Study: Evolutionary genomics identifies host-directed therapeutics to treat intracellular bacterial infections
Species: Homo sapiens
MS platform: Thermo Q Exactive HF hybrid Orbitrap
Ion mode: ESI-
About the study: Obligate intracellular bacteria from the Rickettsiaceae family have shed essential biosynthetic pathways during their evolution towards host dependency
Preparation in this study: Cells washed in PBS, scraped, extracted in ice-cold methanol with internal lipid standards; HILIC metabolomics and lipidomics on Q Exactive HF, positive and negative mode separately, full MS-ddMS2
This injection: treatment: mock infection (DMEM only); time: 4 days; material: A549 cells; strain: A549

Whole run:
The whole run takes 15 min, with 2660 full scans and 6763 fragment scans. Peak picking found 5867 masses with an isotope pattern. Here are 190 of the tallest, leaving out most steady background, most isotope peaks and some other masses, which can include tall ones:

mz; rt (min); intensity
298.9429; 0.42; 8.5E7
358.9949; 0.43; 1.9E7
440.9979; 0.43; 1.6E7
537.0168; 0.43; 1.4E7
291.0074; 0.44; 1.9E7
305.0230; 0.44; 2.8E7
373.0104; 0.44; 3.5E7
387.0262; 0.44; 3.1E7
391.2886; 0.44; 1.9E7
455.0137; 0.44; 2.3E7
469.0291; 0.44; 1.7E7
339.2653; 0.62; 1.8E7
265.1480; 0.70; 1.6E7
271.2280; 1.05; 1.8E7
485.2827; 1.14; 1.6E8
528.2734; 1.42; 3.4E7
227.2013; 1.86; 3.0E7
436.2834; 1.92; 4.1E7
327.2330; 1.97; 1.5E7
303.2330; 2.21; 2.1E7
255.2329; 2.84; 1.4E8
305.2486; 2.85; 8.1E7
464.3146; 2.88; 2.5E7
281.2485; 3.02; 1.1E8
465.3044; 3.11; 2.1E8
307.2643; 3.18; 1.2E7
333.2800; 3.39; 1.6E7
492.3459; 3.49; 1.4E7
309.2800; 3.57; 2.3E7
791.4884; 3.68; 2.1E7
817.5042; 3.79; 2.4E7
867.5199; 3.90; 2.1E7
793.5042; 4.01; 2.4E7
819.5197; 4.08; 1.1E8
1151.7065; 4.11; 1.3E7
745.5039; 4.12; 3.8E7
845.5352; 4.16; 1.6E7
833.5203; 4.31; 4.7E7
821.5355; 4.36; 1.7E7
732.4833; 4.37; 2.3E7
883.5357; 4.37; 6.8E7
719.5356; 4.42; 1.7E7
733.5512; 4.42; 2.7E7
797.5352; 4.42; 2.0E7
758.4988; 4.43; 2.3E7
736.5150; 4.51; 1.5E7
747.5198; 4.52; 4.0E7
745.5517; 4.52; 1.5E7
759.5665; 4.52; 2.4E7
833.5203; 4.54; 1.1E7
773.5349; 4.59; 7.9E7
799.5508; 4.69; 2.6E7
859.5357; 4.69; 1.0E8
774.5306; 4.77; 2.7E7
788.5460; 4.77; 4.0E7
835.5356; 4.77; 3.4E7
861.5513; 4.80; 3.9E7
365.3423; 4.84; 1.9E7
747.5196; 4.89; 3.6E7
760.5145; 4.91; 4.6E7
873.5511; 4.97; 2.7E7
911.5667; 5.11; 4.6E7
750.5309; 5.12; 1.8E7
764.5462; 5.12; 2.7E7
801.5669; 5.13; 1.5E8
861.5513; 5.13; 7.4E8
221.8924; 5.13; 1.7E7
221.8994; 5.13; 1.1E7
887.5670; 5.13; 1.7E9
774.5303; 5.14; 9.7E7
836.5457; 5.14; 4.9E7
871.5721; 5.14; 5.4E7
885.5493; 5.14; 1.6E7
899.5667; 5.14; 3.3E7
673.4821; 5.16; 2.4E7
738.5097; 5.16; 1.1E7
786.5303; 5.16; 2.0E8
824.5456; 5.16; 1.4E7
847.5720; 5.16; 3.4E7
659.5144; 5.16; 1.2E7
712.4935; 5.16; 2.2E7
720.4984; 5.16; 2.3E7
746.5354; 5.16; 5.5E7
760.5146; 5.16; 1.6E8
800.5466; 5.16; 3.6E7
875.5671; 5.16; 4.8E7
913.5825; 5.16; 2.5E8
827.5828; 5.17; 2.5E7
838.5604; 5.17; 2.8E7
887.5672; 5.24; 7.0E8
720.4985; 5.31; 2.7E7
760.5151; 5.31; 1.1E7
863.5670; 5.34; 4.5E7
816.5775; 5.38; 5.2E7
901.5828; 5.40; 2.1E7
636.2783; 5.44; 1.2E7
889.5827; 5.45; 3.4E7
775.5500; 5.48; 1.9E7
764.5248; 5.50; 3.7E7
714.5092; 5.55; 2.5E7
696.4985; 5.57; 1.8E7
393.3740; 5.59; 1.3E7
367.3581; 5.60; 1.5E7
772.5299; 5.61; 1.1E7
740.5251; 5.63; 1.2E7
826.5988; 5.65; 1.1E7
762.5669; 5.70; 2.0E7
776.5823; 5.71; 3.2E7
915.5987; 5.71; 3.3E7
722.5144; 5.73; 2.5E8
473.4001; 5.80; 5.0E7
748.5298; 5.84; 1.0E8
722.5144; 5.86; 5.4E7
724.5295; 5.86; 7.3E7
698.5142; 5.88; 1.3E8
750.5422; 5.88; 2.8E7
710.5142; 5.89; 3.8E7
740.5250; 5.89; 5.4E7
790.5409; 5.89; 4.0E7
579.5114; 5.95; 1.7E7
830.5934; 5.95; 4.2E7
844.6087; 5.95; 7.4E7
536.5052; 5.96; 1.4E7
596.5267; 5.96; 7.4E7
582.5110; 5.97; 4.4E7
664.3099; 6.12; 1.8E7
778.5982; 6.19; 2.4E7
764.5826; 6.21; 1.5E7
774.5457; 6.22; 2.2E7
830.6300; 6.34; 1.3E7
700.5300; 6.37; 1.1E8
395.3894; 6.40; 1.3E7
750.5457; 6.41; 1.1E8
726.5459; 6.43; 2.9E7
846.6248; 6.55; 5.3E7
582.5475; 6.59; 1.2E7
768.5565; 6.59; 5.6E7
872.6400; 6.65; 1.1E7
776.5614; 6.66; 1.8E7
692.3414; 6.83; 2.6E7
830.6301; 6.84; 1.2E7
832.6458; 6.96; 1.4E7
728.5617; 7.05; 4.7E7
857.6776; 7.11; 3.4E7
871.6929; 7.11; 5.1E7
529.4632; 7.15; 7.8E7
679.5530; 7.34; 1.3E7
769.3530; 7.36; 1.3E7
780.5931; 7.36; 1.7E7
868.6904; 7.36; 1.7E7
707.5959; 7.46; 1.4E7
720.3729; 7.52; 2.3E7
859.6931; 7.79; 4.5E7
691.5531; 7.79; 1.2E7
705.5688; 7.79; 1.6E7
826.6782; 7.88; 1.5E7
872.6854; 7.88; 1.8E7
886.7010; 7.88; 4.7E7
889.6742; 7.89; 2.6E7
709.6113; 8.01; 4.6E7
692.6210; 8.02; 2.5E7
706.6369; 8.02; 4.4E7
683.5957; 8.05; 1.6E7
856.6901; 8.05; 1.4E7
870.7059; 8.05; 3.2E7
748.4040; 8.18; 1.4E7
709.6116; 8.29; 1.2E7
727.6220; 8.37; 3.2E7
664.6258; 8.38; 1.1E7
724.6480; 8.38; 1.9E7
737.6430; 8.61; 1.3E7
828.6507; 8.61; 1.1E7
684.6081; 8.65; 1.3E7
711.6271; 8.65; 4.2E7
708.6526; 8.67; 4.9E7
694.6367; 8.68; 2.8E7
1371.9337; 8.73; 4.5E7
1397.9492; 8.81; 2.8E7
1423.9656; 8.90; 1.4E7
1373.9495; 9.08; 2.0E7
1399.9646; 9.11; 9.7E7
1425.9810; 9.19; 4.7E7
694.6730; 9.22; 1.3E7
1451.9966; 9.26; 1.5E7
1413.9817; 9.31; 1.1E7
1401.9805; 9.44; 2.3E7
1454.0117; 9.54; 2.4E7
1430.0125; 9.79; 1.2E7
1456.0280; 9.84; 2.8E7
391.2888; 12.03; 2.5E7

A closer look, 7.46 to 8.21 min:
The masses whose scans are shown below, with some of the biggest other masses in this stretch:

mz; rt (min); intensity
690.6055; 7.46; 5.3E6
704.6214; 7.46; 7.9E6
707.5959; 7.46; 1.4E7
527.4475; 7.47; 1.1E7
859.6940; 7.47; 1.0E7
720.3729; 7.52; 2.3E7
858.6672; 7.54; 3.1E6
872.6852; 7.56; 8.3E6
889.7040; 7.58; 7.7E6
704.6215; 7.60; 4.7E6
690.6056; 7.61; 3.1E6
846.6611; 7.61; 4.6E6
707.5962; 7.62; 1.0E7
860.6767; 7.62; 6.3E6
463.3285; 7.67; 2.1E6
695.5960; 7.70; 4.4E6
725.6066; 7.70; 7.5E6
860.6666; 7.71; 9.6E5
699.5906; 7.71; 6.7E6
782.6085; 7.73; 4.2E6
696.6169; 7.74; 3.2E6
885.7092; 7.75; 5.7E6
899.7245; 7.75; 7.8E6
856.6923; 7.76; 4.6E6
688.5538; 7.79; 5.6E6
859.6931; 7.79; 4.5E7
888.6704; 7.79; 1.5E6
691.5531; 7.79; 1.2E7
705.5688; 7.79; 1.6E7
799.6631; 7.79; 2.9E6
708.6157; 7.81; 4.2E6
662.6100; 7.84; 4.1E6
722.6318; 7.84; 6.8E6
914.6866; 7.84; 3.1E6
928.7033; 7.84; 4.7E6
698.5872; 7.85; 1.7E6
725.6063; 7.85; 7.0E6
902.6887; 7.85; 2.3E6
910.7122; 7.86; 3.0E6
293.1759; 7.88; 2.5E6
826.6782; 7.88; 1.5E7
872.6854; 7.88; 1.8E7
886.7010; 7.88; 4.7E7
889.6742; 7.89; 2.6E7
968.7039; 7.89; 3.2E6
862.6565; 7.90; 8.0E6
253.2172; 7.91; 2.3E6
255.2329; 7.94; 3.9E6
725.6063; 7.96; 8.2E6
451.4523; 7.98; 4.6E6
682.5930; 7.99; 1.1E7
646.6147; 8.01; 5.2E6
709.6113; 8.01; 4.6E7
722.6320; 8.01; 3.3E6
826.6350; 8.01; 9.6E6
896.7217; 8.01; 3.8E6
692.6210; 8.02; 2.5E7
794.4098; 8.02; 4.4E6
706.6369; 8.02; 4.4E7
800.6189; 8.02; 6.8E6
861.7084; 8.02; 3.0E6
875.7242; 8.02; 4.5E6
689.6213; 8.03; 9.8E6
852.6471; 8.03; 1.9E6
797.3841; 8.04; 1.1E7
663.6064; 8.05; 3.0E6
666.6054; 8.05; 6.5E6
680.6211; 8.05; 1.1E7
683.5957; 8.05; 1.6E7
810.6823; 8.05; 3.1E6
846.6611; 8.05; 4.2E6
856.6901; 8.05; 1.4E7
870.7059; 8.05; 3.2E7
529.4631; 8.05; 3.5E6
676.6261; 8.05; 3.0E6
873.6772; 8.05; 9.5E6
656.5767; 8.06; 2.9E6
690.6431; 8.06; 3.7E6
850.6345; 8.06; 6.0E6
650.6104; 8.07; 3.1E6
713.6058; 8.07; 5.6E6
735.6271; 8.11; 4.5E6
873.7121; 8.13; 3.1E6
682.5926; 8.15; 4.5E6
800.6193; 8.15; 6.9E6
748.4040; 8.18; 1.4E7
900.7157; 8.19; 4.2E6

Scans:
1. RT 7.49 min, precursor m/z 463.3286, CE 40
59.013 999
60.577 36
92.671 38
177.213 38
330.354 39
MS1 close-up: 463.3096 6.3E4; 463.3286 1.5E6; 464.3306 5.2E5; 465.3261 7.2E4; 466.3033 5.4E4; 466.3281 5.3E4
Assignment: Tentative composition C24H47O8-.

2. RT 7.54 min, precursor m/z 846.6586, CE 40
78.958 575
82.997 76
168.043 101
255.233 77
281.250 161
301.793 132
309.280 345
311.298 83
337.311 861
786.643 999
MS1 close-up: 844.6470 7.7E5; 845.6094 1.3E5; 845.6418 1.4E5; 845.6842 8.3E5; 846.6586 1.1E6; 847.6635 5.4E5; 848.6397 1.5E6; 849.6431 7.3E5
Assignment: Fragment formulas: 337.311 C22H41O2-, 309.280 C20H37O2-. The ion is C47H93NO9P-.

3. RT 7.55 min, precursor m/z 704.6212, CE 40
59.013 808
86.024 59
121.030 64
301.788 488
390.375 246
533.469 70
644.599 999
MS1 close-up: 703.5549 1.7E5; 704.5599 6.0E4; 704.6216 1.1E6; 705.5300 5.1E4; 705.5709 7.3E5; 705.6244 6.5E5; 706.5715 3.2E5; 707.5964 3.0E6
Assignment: Mass differences fit C2H4O2 to 644.599. Fragments: 644.599 C42H78NO3-, 121.030 C7H5O2-. The ion is C44H82NO5-.

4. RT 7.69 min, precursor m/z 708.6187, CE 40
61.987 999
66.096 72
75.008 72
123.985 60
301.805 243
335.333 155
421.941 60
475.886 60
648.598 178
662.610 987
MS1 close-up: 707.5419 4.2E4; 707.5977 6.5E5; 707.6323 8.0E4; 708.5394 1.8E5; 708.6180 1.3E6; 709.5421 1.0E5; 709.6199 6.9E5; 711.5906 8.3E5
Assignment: Tentative composition C43H82NO6-. A better scan would help confirm this.

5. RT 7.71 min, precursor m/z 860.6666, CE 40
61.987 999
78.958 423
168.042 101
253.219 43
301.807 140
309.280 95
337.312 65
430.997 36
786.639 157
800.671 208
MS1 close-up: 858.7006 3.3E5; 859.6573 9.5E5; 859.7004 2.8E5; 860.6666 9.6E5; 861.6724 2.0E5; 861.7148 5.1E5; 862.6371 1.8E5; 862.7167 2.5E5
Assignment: Tentative composition C48H92NO11-. What was isolated is the M+2 isotope of that ion.

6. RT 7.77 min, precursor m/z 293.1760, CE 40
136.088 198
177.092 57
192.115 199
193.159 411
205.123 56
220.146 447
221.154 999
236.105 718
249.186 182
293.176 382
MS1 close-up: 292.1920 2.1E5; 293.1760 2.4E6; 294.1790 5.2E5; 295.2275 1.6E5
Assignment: Peaks explained: 249.186 C16H25O2-, 221.154 C14H21O2-, 193.159 C13H21O-, 177.092 C11H13O2-. The ion is best explained as C17H25O4-.

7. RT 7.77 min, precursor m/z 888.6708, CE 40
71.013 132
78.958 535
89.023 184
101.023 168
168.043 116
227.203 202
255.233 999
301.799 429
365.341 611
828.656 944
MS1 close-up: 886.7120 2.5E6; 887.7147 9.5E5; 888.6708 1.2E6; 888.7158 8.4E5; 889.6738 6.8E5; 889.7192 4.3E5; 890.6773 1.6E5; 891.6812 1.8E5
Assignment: Assigned product ions: 365.341 C24H45O2-, 255.233 C16H31O2-, 168.043 C4H11NO4P-, 101.023 C4H5O3-, 89.023 C3H5O3-. C49H95NO10P-; most likely C48H94NO8P as [M+HCOO]-. No structure assigned.

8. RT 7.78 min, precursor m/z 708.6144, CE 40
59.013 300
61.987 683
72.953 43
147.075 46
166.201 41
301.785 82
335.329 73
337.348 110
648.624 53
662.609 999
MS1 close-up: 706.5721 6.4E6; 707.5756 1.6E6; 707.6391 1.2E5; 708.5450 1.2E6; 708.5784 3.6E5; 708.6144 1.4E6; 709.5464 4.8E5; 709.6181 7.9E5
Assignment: Assigned product ions: 662.609 C42H80NO4-, 337.348 C23H45O-. The ion is C43H82NO6-. Class: Fatty Acyls.

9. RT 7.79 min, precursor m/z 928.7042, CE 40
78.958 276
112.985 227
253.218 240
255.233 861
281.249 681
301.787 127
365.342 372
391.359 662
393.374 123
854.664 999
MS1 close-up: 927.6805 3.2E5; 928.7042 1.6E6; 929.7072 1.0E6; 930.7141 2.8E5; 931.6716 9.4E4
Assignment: Fragments: 854.664 C49H93NO8P-, 391.359 C26H47O2-, 365.342 C24H45O2-, 255.233 C16H31O2-. [M+CH3COO]- of PC 42:2, C50H96NO8P (rule-based lipid annotation). Only the total of carbons and double bonds is known.

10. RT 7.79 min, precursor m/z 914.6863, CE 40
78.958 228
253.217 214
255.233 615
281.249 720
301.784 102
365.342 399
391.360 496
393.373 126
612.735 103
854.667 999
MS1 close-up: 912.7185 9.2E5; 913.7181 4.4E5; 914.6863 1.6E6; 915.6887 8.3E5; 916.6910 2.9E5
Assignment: Elutes with scan 9, and together they fit one molecule, C50H96NO8P, as [M+CH3COO]- there and [M+HCOO]- here. Fragment formulas: 365.342 C24H45O2-, 281.249 C18H33O2-, 255.233 C16H31O2-, 78.958 O3P-. [M+HCOO]- of PC 42:2, C50H96NO8P (rule-based lipid annotation).

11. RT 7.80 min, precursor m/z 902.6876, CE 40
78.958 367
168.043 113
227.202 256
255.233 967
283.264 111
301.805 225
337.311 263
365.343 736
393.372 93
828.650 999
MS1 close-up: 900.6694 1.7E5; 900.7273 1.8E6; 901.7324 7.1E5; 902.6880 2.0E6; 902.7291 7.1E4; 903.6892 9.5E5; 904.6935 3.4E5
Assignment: Assigned ions: 828.650 C47H91NO8P-, 365.343 C24H45O2-, 255.233 C16H31O2-, 78.958 O3P-. Level 3: PC 16:0_24:1 | C48H94NO8P | [M+CH3COO]-.

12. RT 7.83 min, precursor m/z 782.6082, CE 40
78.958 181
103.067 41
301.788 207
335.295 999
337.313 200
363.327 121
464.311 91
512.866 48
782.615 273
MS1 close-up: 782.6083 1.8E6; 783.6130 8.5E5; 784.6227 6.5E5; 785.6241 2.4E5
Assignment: [M-H]- of PE O-40:3, C45H86NO7P. A better scan would help confirm this.

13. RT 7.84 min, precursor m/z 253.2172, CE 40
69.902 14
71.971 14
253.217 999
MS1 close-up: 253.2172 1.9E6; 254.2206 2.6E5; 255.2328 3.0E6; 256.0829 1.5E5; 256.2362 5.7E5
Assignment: Tentative composition C16H29O2-. A better scan would help confirm this.

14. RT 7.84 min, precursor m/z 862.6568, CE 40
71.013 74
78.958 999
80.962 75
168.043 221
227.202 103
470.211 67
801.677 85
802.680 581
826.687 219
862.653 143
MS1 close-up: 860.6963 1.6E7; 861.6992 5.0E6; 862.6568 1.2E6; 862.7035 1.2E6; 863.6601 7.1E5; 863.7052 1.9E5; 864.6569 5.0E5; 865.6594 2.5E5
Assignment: Fragment formulas: 168.043 C4H11NO4P-, 71.013 C3H3O2-. Tentative composition C47H93NO10P-.

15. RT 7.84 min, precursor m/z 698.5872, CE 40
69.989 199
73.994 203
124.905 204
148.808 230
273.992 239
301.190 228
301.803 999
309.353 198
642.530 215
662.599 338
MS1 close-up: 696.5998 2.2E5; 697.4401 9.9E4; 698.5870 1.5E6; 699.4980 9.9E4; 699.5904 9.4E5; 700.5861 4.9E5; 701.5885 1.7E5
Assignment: Tentative composition C42H81ClNO4-. Another ion of the same compound would help confirm this. Much of the strong signal is not assigned to this ion.

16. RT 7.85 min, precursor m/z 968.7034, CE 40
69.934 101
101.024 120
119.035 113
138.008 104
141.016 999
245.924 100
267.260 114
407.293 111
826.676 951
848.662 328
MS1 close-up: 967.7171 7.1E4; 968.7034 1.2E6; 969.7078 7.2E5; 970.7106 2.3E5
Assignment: No formula scored well. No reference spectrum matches.

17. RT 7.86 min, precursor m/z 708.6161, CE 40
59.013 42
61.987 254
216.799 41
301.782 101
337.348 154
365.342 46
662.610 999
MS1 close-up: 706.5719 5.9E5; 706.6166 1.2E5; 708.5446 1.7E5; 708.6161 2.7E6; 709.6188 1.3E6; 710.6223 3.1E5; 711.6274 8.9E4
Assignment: The ion is C43H82NO6-. Class: Fatty Acyls.

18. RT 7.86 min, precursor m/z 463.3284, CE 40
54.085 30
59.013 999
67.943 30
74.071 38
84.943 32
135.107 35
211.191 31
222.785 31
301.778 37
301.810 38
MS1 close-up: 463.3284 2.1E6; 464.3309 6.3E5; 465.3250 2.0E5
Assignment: Tentative composition C24H47O8-. A better scan would help confirm this.

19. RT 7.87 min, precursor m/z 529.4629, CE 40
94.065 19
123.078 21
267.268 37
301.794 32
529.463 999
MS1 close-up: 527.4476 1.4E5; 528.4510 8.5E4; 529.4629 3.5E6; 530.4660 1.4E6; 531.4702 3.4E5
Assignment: Tentative composition C35H61O3-. A better scan would help confirm this.

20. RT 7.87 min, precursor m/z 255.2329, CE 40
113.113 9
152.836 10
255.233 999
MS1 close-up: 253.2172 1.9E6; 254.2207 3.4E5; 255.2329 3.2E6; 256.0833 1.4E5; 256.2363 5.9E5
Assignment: Tentative composition C16H31O2-. A better scan would help confirm this.

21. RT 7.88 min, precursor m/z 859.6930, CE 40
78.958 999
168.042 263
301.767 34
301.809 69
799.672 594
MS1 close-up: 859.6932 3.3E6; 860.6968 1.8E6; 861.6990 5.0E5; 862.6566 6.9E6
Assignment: Peaks explained: 799.672 C46H92N2O6P-, 168.042 C4H11NO4P-. Fragments are those of a sphingomyelin. Mass fits SM 42:1;O2, C47H95N2O6P, as [M+HCOO]-. Sum composition; the individual chains are not resolved.

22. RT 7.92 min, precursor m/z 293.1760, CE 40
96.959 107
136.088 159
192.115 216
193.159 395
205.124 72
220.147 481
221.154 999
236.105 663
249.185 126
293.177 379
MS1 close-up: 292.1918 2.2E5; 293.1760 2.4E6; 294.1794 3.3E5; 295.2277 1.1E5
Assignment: Assigned product ions: 221.154 C14H21O2-, 193.159 C13H21O-. The ion is best explained as C17H25O4-.

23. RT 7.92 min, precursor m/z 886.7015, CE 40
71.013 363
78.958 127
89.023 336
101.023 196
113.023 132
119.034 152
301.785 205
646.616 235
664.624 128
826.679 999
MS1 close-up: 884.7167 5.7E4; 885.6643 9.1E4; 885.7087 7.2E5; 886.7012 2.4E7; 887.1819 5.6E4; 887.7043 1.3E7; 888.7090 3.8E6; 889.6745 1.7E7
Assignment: Assigned product ions: 826.679 C48H92NO9-, 646.616 C42H80NO3-, 119.034 C4H7O4-. The ion is C50H96NO11-. Class: Sphingolipids.

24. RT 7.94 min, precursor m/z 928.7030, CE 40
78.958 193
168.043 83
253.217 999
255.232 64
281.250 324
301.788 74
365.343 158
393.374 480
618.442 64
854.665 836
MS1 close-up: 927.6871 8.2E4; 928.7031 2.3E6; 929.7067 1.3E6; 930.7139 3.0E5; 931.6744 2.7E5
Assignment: Fragments: 854.665 C49H93NO8P-, 393.374 C26H49O2-, 365.343 C24H45O2-, 253.217 C16H29O2-. phosphatidylcholine; PC 16:1_26:1; C50H96NO8P; [M+CH3COO]-.

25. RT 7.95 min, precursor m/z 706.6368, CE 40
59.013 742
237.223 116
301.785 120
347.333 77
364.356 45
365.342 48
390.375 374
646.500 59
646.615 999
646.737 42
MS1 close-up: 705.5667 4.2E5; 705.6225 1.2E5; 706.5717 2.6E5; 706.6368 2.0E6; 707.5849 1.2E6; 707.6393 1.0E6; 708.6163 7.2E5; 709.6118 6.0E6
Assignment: The ion is C44H84NO5-. Class: Sphingolipids.

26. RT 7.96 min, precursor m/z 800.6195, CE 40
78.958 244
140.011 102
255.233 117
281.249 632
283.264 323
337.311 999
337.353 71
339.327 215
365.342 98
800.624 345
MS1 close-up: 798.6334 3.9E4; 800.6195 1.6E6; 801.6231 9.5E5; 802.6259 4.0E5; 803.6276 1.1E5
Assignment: Fragment formulas: 339.327 C22H43O2-, 337.311 C22H41O2-, 283.264 C18H35O2-, 281.249 C18H33O2-, 255.233 C16H31O2-, 140.011 C2H7NO4P-. Level 3: PE 40:1 | C45H88NO8P | [M-H]-.

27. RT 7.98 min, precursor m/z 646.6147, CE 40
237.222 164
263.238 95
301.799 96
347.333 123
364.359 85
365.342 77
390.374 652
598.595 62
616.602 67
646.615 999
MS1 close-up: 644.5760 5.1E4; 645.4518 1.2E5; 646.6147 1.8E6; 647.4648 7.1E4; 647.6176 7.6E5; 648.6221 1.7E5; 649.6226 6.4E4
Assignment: Appears at about the same time as scan 25, and together they fit one molecule, C42H81NO3, as [M+CH3COO]- there and [M-H]- here. That would make the ion C42H80NO3-.

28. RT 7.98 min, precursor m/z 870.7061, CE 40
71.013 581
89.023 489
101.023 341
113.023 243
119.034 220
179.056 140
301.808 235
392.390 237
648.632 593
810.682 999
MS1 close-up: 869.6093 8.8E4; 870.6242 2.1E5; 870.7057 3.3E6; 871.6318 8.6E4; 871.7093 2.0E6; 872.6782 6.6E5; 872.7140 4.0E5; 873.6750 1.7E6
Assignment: Fragment formulas: 810.682 C48H92NO8-, 392.390 C26H50NO-, 179.056 C6H11O6-, 119.034 C4H7O4-, 113.023 C5H5O3-, 101.023 C4H5O3-. [M+CH3COO]- of HexCer 42:1;O2, C48H93NO8.

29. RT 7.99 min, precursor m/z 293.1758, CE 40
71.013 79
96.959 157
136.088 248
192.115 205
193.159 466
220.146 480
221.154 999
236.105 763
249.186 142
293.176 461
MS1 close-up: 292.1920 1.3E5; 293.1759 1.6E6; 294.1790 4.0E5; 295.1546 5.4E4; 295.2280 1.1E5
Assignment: Peaks explained: 249.186 C16H25O2-, 221.154 C14H21O2-, 193.159 C13H21O-. Level 4: C17H25O4-.

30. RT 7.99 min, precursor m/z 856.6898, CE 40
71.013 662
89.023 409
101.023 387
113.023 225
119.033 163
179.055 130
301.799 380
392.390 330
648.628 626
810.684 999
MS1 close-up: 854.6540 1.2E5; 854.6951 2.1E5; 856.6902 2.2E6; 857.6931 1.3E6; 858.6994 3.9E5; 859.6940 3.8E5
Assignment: Comes out with scan 28, and the two masses fit one molecule, C48H93NO8, as [M+CH3COO]- there and [M+HCOO]- here. That would make the ion C49H94NO10-.

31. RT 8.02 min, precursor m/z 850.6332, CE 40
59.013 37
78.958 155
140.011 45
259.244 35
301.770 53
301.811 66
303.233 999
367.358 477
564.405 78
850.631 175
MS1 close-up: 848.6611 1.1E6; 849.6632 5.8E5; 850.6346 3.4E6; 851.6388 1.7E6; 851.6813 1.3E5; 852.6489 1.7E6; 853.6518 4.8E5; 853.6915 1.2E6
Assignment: Assigned product ions: 564.405 C29H59NO7P-, 367.358 C24H47O2-, 303.233 C20H31O2-. phosphatidylethanolamine; PE 20:4_24:0; C49H90NO8P; [M-H]-.

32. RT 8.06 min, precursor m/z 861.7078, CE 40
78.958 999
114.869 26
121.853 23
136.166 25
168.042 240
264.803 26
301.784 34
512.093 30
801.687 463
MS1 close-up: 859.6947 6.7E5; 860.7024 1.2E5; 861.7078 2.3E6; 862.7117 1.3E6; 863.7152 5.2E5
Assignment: Peaks explained: 801.687 C46H94N2O6P-, 168.042 C4H11NO4P-. Level 3: SM 42:0;O2 | C47H97N2O6P | [M+HCOO]-. Sum composition; the individual chains are not resolved.

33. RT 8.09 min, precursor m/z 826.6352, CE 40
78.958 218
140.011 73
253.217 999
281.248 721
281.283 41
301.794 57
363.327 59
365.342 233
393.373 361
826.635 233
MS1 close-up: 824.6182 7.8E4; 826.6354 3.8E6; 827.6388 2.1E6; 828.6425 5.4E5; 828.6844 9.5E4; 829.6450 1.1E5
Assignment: Peaks explained: 393.373 C26H49O2-, 281.248 C18H33O2-, 253.217 C16H29O2-. PE 42:2, C47H90NO8P, [M-H]-; phosphatidylethanolamine by its class-specific fragments.

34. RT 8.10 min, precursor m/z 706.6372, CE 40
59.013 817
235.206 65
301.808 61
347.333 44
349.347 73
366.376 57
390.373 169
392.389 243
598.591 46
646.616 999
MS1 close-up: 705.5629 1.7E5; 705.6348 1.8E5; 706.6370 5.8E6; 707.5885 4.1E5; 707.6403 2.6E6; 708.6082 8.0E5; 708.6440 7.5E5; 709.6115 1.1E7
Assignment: Assigned product ions: 646.616 C42H80NO3-, 392.389 C26H50NO-. The ion is C44H84NO5-. Class: Sphingolipids.

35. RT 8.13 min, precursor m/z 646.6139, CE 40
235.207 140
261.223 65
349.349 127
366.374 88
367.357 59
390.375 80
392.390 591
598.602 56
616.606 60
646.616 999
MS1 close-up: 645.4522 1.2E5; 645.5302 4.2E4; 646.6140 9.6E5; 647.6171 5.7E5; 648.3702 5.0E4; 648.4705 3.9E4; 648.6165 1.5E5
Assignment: Comes out with scan 25, and the two masses fit one molecule, C42H81NO3, as [M+CH3COO]- there and [M-H]- here. That would make the ion C42H80NO3-.

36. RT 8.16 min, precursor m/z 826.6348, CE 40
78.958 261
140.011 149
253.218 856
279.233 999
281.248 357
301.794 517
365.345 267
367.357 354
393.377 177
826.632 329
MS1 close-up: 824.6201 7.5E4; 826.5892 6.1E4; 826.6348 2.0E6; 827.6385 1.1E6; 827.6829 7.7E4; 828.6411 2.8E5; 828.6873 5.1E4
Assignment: Fragments: 367.357 C24H47O2-, 281.248 C18H33O2-, 279.233 C18H31O2-, 253.218 C16H29O2-, 140.011 C2H7NO4P-, 78.958 O3P-. Level 3: PE 18:2_24:0 | C47H90NO8P | [M-H]-. Chain lengths come from the fragments; sn-positions and double-bond positions are open.

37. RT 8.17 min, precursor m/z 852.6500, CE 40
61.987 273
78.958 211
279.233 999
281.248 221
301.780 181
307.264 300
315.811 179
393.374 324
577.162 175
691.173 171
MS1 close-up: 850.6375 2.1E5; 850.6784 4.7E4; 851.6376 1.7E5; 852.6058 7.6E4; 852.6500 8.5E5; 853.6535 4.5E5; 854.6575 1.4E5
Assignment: Fragment formulas: 393.374 C26H49O2-, 279.233 C18H31O2-. The ion is C49H91NO8P-. Class: Glycerophospholipids.

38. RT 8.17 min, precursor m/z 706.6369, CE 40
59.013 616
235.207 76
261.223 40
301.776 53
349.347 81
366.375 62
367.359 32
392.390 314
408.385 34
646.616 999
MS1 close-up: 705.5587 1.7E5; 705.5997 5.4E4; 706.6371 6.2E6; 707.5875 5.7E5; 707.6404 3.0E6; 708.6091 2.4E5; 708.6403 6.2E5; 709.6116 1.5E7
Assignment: The ion is C44H84NO5-. Class: Sphingolipids.

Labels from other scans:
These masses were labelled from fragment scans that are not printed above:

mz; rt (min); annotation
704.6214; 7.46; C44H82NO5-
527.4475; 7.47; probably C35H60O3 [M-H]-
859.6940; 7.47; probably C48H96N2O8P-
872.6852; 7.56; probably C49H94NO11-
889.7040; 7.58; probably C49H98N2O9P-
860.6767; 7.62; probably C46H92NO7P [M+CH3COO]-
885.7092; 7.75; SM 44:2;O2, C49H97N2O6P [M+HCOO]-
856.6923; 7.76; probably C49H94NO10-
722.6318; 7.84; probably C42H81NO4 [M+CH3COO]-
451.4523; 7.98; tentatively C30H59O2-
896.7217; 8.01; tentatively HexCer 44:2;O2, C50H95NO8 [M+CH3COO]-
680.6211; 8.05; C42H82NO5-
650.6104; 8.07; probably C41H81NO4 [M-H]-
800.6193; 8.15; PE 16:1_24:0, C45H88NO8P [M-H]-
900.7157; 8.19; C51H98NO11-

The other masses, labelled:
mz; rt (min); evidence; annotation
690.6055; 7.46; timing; probably [M+HCOO]- of the molecule that gives 704.6214 (C42H79NO3)
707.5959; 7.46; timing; probably [M+NO3]- of the molecule that gives 704.6214 (C42H79NO3)
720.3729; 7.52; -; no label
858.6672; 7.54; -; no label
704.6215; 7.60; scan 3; probably C44H82NO5-, which with 690.6056 and 707.5962 fits [M+CH3COO]- of C42H79NO3
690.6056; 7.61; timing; probably [M+HCOO]- of the molecule that gives 704.6215 (C42H79NO3)
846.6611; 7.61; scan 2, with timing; probably [M+HCOO]- of the molecule that gives 860.6767 (C46H92NO7P)
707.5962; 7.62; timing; probably [M+NO3]- of the molecule that gives 704.6215 (C42H79NO3)
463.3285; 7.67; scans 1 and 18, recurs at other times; tentatively C24H47O8- (perhaps background, or a peak's tail)
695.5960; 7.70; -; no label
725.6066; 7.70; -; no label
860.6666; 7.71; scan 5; perhaps an isotope peak of C48H92NO11-
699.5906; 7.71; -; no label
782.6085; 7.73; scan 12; likely PE O-40:3, C45H86NO7P [M-H]-
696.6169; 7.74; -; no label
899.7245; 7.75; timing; probably [M+CH3COO]- of the molecule that gives 885.7092 (SM 44:2;O2)
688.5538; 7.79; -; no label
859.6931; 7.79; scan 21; SM 42:1;O2, C47H95N2O6P [M+HCOO]-
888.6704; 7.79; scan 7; probably C48H94NO8P [M+HCOO]-
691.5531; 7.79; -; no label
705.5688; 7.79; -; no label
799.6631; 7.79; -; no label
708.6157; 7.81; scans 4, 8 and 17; tentatively C43H82NO6-
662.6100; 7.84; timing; probably [M-H]- of the molecule that gives 722.6318 (C42H81NO4)
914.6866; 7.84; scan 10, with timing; probably [M+HCOO]- of the molecule that gives 928.7033 (PC 42:2)
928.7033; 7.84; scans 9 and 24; PC 42:2, C50H96NO8P [M+CH3COO]-
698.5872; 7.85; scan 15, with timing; probably [M+Cl]- of the molecule that gives 722.6318 (C42H81NO4)
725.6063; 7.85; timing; probably [M+NO3]- of the molecule that gives 722.6318 (C42H81NO4)
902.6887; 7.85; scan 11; PC 16:0_24:1, C48H94NO8P [M+CH3COO]-
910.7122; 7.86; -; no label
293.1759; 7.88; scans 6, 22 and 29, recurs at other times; C17H25O4- (perhaps background, or a peak's tail)
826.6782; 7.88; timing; probably [M-H]- of the molecule that gives 886.7010 (C48H93NO9)
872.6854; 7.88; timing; probably [M+HCOO]- of the molecule that gives 886.7010 (C48H93NO9)
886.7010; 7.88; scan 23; C50H96NO11-, which with 826.6782, 872.6854 and 889.6742 fits [M+CH3COO]- of C48H93NO9
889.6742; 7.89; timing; probably [M+NO3]- of the molecule that gives 886.7010 (C48H93NO9)
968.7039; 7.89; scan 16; no label
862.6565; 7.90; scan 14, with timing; tentatively C47H93NO10P-, though it may just be [M+Cl]- of the molecule that gives 886.7010 (C48H93NO9)
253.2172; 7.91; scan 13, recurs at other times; tentatively C16H29O2- (perhaps background, or a peak's tail)
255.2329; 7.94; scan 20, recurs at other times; tentatively C16H31O2- (perhaps background, or a peak's tail)
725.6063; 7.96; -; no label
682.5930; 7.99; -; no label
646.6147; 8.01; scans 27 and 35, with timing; probably [M-H]- of the molecule that gives 706.6369 (C42H81NO3)
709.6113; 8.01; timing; probably [M+NO3]- of the molecule that gives 706.6369 (C42H81NO3)
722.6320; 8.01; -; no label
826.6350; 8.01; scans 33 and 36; PE 42:2, C47H90NO8P [M-H]-
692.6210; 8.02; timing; probably [M+HCOO]- of the molecule that gives 706.6369 (C42H81NO3)
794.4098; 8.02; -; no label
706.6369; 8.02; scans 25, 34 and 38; C44H84NO5-, which with 646.6147, 692.6210 and 709.6113 fits [M+CH3COO]- of C42H81NO3
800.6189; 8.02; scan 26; PE 40:1, C45H88NO8P [M-H]-
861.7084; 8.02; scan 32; SM 42:0;O2, C47H97N2O6P [M+HCOO]-
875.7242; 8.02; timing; probably [M+CH3COO]- of the molecule that gives 861.7084 (SM 42:0;O2)
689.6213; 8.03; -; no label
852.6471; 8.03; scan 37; C49H91NO8P-
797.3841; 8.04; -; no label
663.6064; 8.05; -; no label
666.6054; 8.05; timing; probably [M+HCOO]- of the molecule that gives 680.6211 (C40H79NO3)
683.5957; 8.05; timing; probably [M+NO3]- of the molecule that gives 680.6211 (C40H79NO3)
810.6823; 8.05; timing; probably [M-H]- of the molecule that gives 870.7059 (HexCer 42:1;O2)
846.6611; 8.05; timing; probably [M+Cl]- of the molecule that gives 870.7059 (HexCer 42:1;O2)
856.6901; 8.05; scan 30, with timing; probably [M+HCOO]- of the molecule that gives 870.7059 (HexCer 42:1;O2)
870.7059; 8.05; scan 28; HexCer 42:1;O2, C48H93NO8 [M+CH3COO]-
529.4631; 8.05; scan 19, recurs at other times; tentatively C35H61O3- (perhaps background, or a peak's tail)
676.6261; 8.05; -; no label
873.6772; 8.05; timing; probably [M+NO3]- of the molecule that gives 870.7059 (HexCer 42:1;O2)
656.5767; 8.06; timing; probably [M+Cl]- of the molecule that gives 680.6211 (C40H79NO3)
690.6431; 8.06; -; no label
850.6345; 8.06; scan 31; PE 20:4_24:0, C49H90NO8P [M-H]-
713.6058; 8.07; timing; probably [M+NO3]- of the molecule that gives 650.6104 (C41H81NO4)
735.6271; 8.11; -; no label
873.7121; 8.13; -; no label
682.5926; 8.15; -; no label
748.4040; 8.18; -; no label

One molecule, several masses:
- At 7.46 min, 3 masses probably come from one molecule, C42H79NO3: 704.6214 [M+CH3COO]-, 690.6055 [M+HCOO]- and 707.5959 [M+NO3]-.
- At 7.60 min, 3 masses probably come from one molecule, C42H79NO3: 704.6215 [M+CH3COO]-, 690.6056 [M+HCOO]- and 707.5962 [M+NO3]-.
- At 7.62 min, 2 masses probably come from one molecule, C46H92NO7P: 860.6767 [M+CH3COO]- and 846.6611 [M+HCOO]-.
- At 7.75 min, 2 masses probably come from one molecule, SM 44:2;O2 (C49H97N2O6P): 885.7092 [M+HCOO]- and 899.7245 [M+CH3COO]-.
- At 7.84 min, 2 masses probably come from one molecule, PC 42:2 (C50H96NO8P): 928.7033 [M+CH3COO]- and 914.6866 [M+HCOO]-.
- At 7.84 min, 4 masses probably come from one molecule, C42H81NO4: 722.6318 [M+CH3COO]-, 662.6100 [M-H]-, 698.5872 [M+Cl]- and 725.6063 [M+NO3]-.
- At 7.88 min, 4 masses probably come from one molecule, C48H93NO9: 886.7010 [M+CH3COO]-, 826.6782 [M-H]-, 872.6854 [M+HCOO]- and 889.6742 [M+NO3]-.
- At 8.02 min, 2 masses probably come from one molecule, SM 42:0;O2 (C47H97N2O6P): 861.7084 [M+HCOO]- and 875.7242 [M+CH3COO]-.
- At 8.02 min, 4 masses probably come from one molecule, C42H81NO3: 706.6369 [M+CH3COO]-, 646.6147 [M-H]-, 692.6210 [M+HCOO]- and 709.6113 [M+NO3]-.
- At 8.05 min, 5 masses probably come from one molecule, HexCer 42:1;O2 (C48H93NO8): 870.7059 [M+CH3COO]-, 810.6823 [M-H]-, 856.6901 [M+HCOO]-, 846.6611 [M+Cl]- and 873.6772 [M+NO3]-.
- At 8.05 min, 4 masses probably come from one molecule, C40H79NO3: 680.6211 [M+CH3COO]-, 666.6054 [M+HCOO]-, 656.5767 [M+Cl]- and 683.5957 [M+NO3]-.
- At 8.07 min, 2 masses probably come from one molecule, C41H81NO4: 650.6104 [M-H]- and 713.6058 [M+NO3]-.